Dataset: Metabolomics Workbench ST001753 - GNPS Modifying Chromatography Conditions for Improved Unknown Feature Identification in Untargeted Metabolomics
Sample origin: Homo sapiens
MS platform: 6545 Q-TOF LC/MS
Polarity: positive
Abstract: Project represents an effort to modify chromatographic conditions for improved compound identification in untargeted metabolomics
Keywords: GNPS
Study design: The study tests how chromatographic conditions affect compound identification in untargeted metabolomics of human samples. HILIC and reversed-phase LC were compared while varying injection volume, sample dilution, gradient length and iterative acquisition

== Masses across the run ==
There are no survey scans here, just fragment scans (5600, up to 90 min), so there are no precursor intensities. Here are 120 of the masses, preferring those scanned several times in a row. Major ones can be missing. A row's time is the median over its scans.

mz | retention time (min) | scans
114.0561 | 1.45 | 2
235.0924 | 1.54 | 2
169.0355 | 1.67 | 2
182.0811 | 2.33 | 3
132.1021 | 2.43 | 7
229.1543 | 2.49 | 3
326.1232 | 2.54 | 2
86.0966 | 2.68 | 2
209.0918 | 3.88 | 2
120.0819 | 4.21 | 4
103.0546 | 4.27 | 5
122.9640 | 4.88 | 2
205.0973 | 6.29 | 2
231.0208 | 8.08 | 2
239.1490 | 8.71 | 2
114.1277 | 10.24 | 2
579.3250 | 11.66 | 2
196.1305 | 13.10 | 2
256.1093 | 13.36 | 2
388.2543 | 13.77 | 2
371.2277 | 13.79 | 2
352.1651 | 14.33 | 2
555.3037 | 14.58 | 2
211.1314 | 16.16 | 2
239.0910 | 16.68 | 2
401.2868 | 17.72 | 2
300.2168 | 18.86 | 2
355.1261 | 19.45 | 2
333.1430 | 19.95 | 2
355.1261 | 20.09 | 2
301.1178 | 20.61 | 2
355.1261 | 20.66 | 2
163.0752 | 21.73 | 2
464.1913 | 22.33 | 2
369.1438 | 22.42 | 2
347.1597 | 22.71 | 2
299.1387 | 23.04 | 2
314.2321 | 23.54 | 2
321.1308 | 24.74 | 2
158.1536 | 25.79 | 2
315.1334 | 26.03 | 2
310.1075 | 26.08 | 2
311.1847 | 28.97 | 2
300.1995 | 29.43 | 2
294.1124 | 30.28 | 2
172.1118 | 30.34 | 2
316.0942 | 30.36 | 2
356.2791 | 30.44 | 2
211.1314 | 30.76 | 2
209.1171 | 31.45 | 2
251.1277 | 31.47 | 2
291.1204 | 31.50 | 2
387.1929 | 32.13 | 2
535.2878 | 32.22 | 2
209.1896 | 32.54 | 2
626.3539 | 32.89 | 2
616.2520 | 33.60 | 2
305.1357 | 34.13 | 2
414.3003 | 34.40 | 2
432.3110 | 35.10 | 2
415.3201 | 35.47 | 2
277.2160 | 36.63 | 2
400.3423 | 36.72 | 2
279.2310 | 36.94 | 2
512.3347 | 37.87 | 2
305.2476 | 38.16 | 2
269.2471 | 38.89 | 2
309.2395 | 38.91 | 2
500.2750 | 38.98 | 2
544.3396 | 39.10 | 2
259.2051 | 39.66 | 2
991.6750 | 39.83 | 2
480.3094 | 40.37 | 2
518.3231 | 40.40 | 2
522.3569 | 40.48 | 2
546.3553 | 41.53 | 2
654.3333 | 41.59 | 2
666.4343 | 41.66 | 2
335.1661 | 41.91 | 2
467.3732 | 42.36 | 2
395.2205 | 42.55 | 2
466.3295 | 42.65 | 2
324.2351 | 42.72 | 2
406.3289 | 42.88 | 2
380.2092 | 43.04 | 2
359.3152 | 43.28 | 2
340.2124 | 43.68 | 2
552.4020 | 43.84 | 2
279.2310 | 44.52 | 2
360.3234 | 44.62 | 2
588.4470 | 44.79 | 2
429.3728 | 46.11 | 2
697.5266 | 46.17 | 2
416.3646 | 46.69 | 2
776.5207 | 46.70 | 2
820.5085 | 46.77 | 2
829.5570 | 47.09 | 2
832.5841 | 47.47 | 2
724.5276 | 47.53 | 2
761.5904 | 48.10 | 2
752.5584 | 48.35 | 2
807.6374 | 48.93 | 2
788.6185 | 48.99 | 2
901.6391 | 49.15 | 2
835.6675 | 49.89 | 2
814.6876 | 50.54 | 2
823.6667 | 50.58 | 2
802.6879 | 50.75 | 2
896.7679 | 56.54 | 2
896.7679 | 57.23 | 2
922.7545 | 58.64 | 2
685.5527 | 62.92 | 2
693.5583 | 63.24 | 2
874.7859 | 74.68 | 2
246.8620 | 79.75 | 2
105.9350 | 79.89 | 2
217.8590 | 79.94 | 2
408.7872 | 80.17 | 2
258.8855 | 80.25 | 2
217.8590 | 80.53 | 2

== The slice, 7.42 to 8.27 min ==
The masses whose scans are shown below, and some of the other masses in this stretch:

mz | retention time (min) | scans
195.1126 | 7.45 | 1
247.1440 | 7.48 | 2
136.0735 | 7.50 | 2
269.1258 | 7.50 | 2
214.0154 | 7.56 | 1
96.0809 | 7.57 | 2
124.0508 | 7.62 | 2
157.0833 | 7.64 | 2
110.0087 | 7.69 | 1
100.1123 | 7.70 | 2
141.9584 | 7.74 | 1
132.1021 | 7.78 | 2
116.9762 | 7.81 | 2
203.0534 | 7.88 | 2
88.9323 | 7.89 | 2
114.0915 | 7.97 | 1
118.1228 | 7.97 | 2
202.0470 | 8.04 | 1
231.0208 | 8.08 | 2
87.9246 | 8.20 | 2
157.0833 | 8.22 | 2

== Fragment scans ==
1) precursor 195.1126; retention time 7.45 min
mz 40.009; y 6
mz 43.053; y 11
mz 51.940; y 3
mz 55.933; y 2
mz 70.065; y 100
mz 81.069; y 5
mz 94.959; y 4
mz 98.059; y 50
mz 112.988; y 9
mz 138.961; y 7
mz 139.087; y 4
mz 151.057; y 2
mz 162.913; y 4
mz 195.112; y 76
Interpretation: Likely formula C10H14N2O2 ([M+H]+, ion C10H15N2O2+). (p = 0.99).
Ranked candidates for C10H14N2O2 [M+H]+: O=C1C2CCCN2C(=O)C2CCCN12 29%; other 71%
Peaks: 43.053 C3H7+; 70.065 C4H8N+; 81.069 C6H9+; 98.059 C5H8NO+ (C5H7NO lost); 139.087 C7H11N2O+ (C3H4O lost); 195.112 precursor

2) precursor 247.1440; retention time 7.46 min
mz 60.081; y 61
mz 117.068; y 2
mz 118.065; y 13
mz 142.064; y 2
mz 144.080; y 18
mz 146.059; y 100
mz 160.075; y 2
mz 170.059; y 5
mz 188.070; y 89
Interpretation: [M+H]+, C14H18N2O2, C[N+](C)(C)C(Cc1c[nH]c2ccccc12)C(=O)[O-], Hypaphorine [level 2] Stereochemistry is not determined. Compound class: Organic acids and derivatives / Carboxylic acids and derivatives.
Peaks: 60.081 C3H10N+ protonated trimethylamine; 118.065 C8H8N+ from *c1c[nH]c2ccccc12; 144.080 C10H10N+; 146.059 C9H8NO+; 170.059 C11H8NO+; 188.070 C11H10NO2+ (C3H9N lost)

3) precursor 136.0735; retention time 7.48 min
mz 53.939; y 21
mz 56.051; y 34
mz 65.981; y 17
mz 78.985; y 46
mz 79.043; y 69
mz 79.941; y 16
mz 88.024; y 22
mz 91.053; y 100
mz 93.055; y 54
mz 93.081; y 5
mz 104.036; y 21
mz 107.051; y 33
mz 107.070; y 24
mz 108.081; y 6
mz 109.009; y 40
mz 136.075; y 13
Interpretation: Composition C6H11NNaO+; not identified further. Another ion of the same compound would help confirm this. Much of the strong signal is not assigned to this ion.

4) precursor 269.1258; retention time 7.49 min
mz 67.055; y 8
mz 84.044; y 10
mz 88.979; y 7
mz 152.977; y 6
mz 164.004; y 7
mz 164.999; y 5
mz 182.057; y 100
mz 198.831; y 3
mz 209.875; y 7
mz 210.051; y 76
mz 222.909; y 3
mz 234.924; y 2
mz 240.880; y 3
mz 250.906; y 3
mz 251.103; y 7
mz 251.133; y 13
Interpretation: Comes out with scan 2, and together they fit one molecule, C14H18N2O2, as [M+H]+ there and [M+Na]+ here. So this ion is probably C14H18N2NaO2+.
Peaks: 67.055 C5H7+; 84.044 C4H6NO+; 182.057 C10H9NNaO+ (C4H9NO lost); 210.051 C11H9NNaO2+ (C3H9N lost)

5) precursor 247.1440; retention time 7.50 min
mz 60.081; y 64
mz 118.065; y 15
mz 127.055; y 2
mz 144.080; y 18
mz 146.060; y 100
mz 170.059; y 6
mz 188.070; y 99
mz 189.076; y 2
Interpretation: Putatively Hypaphorine (C14H18N2O2, [M+H]+): C(=O)([O-])C(Cc1c[nH]c2ccccc12)[N+](C)(C)C. Compound class: Organic acids and derivatives / Carboxylic acids and derivatives.
Peaks: 60.081 C3H10N+ protonated trimethylamine; 118.065 C8H8N+ from *c1c[nH]c2ccccc12; 144.080 C10H10N+; 146.060 C9H8NO+; 170.059 C11H8NO+; 188.070 C11H10NO2+ (C3H9N lost)

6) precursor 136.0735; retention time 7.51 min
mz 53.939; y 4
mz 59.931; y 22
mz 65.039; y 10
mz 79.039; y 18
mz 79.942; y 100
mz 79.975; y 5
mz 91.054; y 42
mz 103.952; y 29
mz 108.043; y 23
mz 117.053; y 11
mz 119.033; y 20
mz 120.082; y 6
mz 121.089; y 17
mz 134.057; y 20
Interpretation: Low-mass fragments fit 79.039 C2H7O3+.

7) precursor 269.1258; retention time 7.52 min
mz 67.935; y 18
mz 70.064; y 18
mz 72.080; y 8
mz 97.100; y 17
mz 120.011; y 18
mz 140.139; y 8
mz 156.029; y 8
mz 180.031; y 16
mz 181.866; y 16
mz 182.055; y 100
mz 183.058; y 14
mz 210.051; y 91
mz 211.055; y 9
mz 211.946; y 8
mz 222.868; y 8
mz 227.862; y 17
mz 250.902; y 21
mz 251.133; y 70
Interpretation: Comes out with scan 2, and together they fit one molecule, C14H18N2O2, as [M+H]+ there and [M+Na]+ here. The ion is then C14H18N2NaO2+.

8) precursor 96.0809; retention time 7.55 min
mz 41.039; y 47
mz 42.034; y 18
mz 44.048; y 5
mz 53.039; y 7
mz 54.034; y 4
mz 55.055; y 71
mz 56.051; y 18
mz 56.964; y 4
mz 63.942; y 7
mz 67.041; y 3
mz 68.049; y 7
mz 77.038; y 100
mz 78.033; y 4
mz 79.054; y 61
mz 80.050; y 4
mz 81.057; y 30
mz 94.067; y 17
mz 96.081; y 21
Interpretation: Composition C6H10N+; not identified further. (p = 0.99).
Peaks: 41.039 C3H5+ (C3H5N lost); 42.034 C2H4N+ (C4H6 lost); 44.048 C2H6N+ (C4H4 lost); 53.039 C4H5+ (C2H5N lost); 54.034 C3H4N+ (C3H6 lost); 55.055 C4H7+ (C2H3N lost); 68.049 C4H6N+ (C2H4 lost); 79.054 C6H7+ (NH3 lost); 80.050 C5H6N+ (CH4 lost); 96.081 precursor

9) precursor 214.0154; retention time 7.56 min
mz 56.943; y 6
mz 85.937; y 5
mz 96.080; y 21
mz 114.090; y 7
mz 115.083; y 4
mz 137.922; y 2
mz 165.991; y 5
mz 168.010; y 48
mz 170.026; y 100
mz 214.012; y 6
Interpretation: Losses from the precursor: CO2 to 170.026, CH2O2 to 168.010. Ranked ion formulas (unconfirmed): C8H8NO4S+ 0.28.

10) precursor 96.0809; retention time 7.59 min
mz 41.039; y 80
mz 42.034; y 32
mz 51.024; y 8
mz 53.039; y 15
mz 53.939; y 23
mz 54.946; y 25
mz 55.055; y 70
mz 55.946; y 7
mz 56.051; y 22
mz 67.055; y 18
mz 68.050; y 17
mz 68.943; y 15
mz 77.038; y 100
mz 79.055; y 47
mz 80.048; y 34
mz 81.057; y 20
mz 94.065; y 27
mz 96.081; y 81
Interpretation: Composition C6H10N+; not identified further. (p = 0.99).
Peaks: 41.039 C3H5+ (C3H5N lost); 42.034 C2H4N+ (C4H6 lost); 51.024 C4H3+ (C2H7N lost); 53.039 C4H5+ (C2H5N lost); 55.055 C4H7+ (C2H3N lost); 67.055 C5H7+ (CH3N lost); 68.050 C4H6N+ (C2H4 lost); 79.055 C6H7+ (NH3 lost); 80.048 C5H6N+ (CH4 lost); 96.081 precursor

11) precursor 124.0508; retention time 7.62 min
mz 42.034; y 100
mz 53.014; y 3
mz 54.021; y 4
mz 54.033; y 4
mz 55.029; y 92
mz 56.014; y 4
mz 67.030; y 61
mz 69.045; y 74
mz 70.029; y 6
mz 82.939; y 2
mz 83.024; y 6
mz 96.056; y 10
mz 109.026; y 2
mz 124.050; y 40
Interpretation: Composition C5H6N3O+; not identified further. (p = 1.00).
Peaks: 42.034 C2H4N+ (C3H2N2O lost); 55.029 C2H3N2+ (C3H3NO lost); 56.014 C2H2NO+ (C3H4N2 lost); 67.030 C3H3N2+ (C2H3NO lost); 69.045 C3H5N2+ (C2HNO lost); 70.029 C3H4NO+ (C2H2N2 lost); 83.024 C3H3N2O+ (C2H3N lost); 96.056 C4H6N3+ (CO lost); 124.050 precursor

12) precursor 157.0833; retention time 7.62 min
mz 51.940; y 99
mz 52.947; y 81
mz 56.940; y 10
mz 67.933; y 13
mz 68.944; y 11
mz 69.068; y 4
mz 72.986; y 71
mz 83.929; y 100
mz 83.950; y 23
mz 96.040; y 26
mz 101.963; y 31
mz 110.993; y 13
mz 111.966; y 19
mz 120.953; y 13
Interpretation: Likely inorganic or metal-containing ion. (p = 0.80)

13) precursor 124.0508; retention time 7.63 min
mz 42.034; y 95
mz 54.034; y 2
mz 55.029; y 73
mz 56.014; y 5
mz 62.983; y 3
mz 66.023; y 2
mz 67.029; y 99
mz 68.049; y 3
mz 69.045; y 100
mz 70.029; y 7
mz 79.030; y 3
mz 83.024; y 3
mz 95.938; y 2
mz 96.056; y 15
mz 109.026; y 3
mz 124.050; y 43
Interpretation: Likely formula C5H5N3O ([M+H]+, ion C5H6N3O+). (p = 0.99).
Peaks: 42.034 C2H4N+ (C3H2N2O lost); 55.029 C2H3N2+ (C3H3NO lost); 56.014 C2H2NO+ (C3H4N2 lost); 67.029 C3H3N2+ (C2H3NO lost); 69.045 C3H5N2+ (C2HNO lost); 70.029 C3H4NO+ (C2H2N2 lost); 96.056 C4H6N3+ (CO lost); 124.050 precursor

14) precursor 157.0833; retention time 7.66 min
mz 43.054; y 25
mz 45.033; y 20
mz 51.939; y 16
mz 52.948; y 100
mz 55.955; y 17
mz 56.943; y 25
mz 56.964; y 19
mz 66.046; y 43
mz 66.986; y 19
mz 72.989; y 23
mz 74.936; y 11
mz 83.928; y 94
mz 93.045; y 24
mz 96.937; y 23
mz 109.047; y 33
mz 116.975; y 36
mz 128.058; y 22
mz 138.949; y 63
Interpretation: Likely inorganic or metal-containing ion. A better scan would help confirm this. (p = 0.78)

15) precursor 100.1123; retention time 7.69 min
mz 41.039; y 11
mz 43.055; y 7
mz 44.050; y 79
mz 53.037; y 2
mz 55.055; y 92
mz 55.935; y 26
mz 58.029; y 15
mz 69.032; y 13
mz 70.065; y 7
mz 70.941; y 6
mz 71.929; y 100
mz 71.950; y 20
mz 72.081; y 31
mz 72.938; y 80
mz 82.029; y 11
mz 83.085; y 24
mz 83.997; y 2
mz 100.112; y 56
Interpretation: Likely formula C6H13N ([M+H]+, ion C6H14N+).

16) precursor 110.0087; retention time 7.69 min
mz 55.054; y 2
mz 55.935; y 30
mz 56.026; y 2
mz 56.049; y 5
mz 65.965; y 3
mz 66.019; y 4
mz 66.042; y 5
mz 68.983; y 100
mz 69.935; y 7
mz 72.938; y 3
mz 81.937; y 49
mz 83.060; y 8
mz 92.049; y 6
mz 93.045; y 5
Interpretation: Likely inorganic or metal-containing ion. (p = 0.80)

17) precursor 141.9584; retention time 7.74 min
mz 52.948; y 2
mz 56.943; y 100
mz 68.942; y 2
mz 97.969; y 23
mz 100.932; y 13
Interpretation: Likely inorganic or metal-containing ion. (p = 0.80)

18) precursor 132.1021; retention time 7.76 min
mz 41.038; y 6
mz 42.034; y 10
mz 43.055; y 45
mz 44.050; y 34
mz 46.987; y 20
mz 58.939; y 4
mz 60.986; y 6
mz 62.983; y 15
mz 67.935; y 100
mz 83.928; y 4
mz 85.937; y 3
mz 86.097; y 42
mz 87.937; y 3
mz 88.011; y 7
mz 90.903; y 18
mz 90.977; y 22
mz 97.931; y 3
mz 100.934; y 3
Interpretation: Likely formula C6H13NO2 ([M+H]+, ion C6H14NO2+). Much of the strong signal is not assigned to this ion.

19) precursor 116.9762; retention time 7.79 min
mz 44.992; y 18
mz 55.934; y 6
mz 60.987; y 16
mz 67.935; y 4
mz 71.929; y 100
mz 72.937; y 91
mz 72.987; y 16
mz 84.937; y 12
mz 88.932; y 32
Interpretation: Likely inorganic or metal-containing ion. (p = 0.80)

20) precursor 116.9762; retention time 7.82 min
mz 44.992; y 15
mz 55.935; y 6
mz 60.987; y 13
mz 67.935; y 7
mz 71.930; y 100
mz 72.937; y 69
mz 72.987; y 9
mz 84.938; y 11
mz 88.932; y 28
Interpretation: Likely inorganic or metal-containing ion. (p = 0.80)

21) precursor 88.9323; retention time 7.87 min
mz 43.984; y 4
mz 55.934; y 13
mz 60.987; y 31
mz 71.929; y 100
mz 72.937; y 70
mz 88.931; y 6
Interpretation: Likely inorganic or metal-containing ion. (p = 0.80)

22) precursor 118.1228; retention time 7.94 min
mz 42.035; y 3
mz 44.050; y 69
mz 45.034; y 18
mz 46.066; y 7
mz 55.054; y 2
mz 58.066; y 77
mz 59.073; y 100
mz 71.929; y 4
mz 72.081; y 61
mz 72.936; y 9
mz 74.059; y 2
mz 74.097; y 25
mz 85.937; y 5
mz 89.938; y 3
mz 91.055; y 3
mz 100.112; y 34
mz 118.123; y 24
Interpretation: Likely N,N-Diethylethanolamine, CCN(CC)CCO (C6H15NO, [M+H]+). (p = 0.80). Likely class: Organonitrogen compounds.
Ranked candidates for C6H15NO [M+H]+: N,N-Diethylethanolamine, CCN(CC)CCO 80%; other 20%
Peaks: 44.050 C2H6N+ (C4H10O lost); 45.034 C2H5O+ (C4H11N lost); 46.066 C2H8N+ (C4H8O lost); 58.066 C3H8N+ (C3H8O lost); 72.081 C4H10N+ (C2H6O lost); 74.097 C4H12N+ (C2H4O lost); 100.112 C6H14N+ (H2O lost); 118.123 precursor

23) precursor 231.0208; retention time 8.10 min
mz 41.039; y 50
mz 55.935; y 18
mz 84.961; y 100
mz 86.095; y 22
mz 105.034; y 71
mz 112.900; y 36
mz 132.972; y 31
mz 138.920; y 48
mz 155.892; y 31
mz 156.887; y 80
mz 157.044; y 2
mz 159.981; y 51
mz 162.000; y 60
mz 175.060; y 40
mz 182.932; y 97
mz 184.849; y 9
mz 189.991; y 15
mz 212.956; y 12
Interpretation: Not annotated.

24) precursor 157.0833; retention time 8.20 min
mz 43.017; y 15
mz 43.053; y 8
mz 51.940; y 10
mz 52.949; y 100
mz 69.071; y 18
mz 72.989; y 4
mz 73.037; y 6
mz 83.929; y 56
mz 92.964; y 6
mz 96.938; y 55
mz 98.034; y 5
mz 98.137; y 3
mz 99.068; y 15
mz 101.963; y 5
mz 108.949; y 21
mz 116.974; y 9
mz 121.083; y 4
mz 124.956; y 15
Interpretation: Likely inorganic or metal-containing ion. (p = 0.80)

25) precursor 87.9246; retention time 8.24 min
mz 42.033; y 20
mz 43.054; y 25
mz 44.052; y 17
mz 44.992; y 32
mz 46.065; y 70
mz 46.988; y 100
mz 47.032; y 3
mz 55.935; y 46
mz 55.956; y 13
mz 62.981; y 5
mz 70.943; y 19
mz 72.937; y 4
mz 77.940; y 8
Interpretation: Likely inorganic or metal-containing ion. A better scan would help confirm this. (p = 0.78)

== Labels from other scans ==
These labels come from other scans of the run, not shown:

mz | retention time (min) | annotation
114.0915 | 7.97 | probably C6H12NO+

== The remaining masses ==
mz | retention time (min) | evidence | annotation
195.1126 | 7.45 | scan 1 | probably C10H14N2O2 [M+H]+
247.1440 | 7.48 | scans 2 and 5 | putatively Hypaphorine, C14H18N2O2 [M+H]+
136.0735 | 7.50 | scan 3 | probably C6H11NNaO+ (the spectrum may be mixed)
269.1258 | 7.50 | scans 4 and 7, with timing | probably [M+Na]+ of the molecule that gives 247.1440 (putatively Hypaphorine)
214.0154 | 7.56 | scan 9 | unknown
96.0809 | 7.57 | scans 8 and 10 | C6H10N+
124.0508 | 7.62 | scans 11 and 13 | probably C5H5N3O [M+H]+
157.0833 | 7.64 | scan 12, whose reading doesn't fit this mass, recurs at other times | unknown (perhaps background, or a peak's tail)
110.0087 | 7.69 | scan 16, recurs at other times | probably an inorganic or metal-containing ion (perhaps background, or a peak's tail)
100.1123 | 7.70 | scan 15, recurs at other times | probably C6H13N [M+H]+ (perhaps background, or a peak's tail)
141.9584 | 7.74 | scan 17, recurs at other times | probably an inorganic or metal-containing ion (perhaps background, or a peak's tail)
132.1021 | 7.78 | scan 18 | probably C6H13NO2 [M+H]+ (the spectrum may be mixed)
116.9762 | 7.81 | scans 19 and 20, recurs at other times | probably an inorganic or metal-containing ion (perhaps background, or a peak's tail)
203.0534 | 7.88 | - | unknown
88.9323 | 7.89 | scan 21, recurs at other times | probably an inorganic or metal-containing ion (perhaps background, or a peak's tail)
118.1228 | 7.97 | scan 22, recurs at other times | likely N,N-Diethylethanolamine, C6H15NO [M+H]+, usually a lab contaminant (perhaps background, or a peak's tail)
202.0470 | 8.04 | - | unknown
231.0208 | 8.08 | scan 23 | unknown
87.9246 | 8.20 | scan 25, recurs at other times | probably an inorganic or metal-containing ion (perhaps background, or a peak's tail)
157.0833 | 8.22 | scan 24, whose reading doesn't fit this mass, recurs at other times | unknown (perhaps background, or a peak's tail)

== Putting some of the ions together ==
- At 7.48 min, 2 masses probably come from one molecule, putatively Hypaphorine (C14H18N2O2): 247.1440 [M+H]+ and 269.1258 [M+Na]+.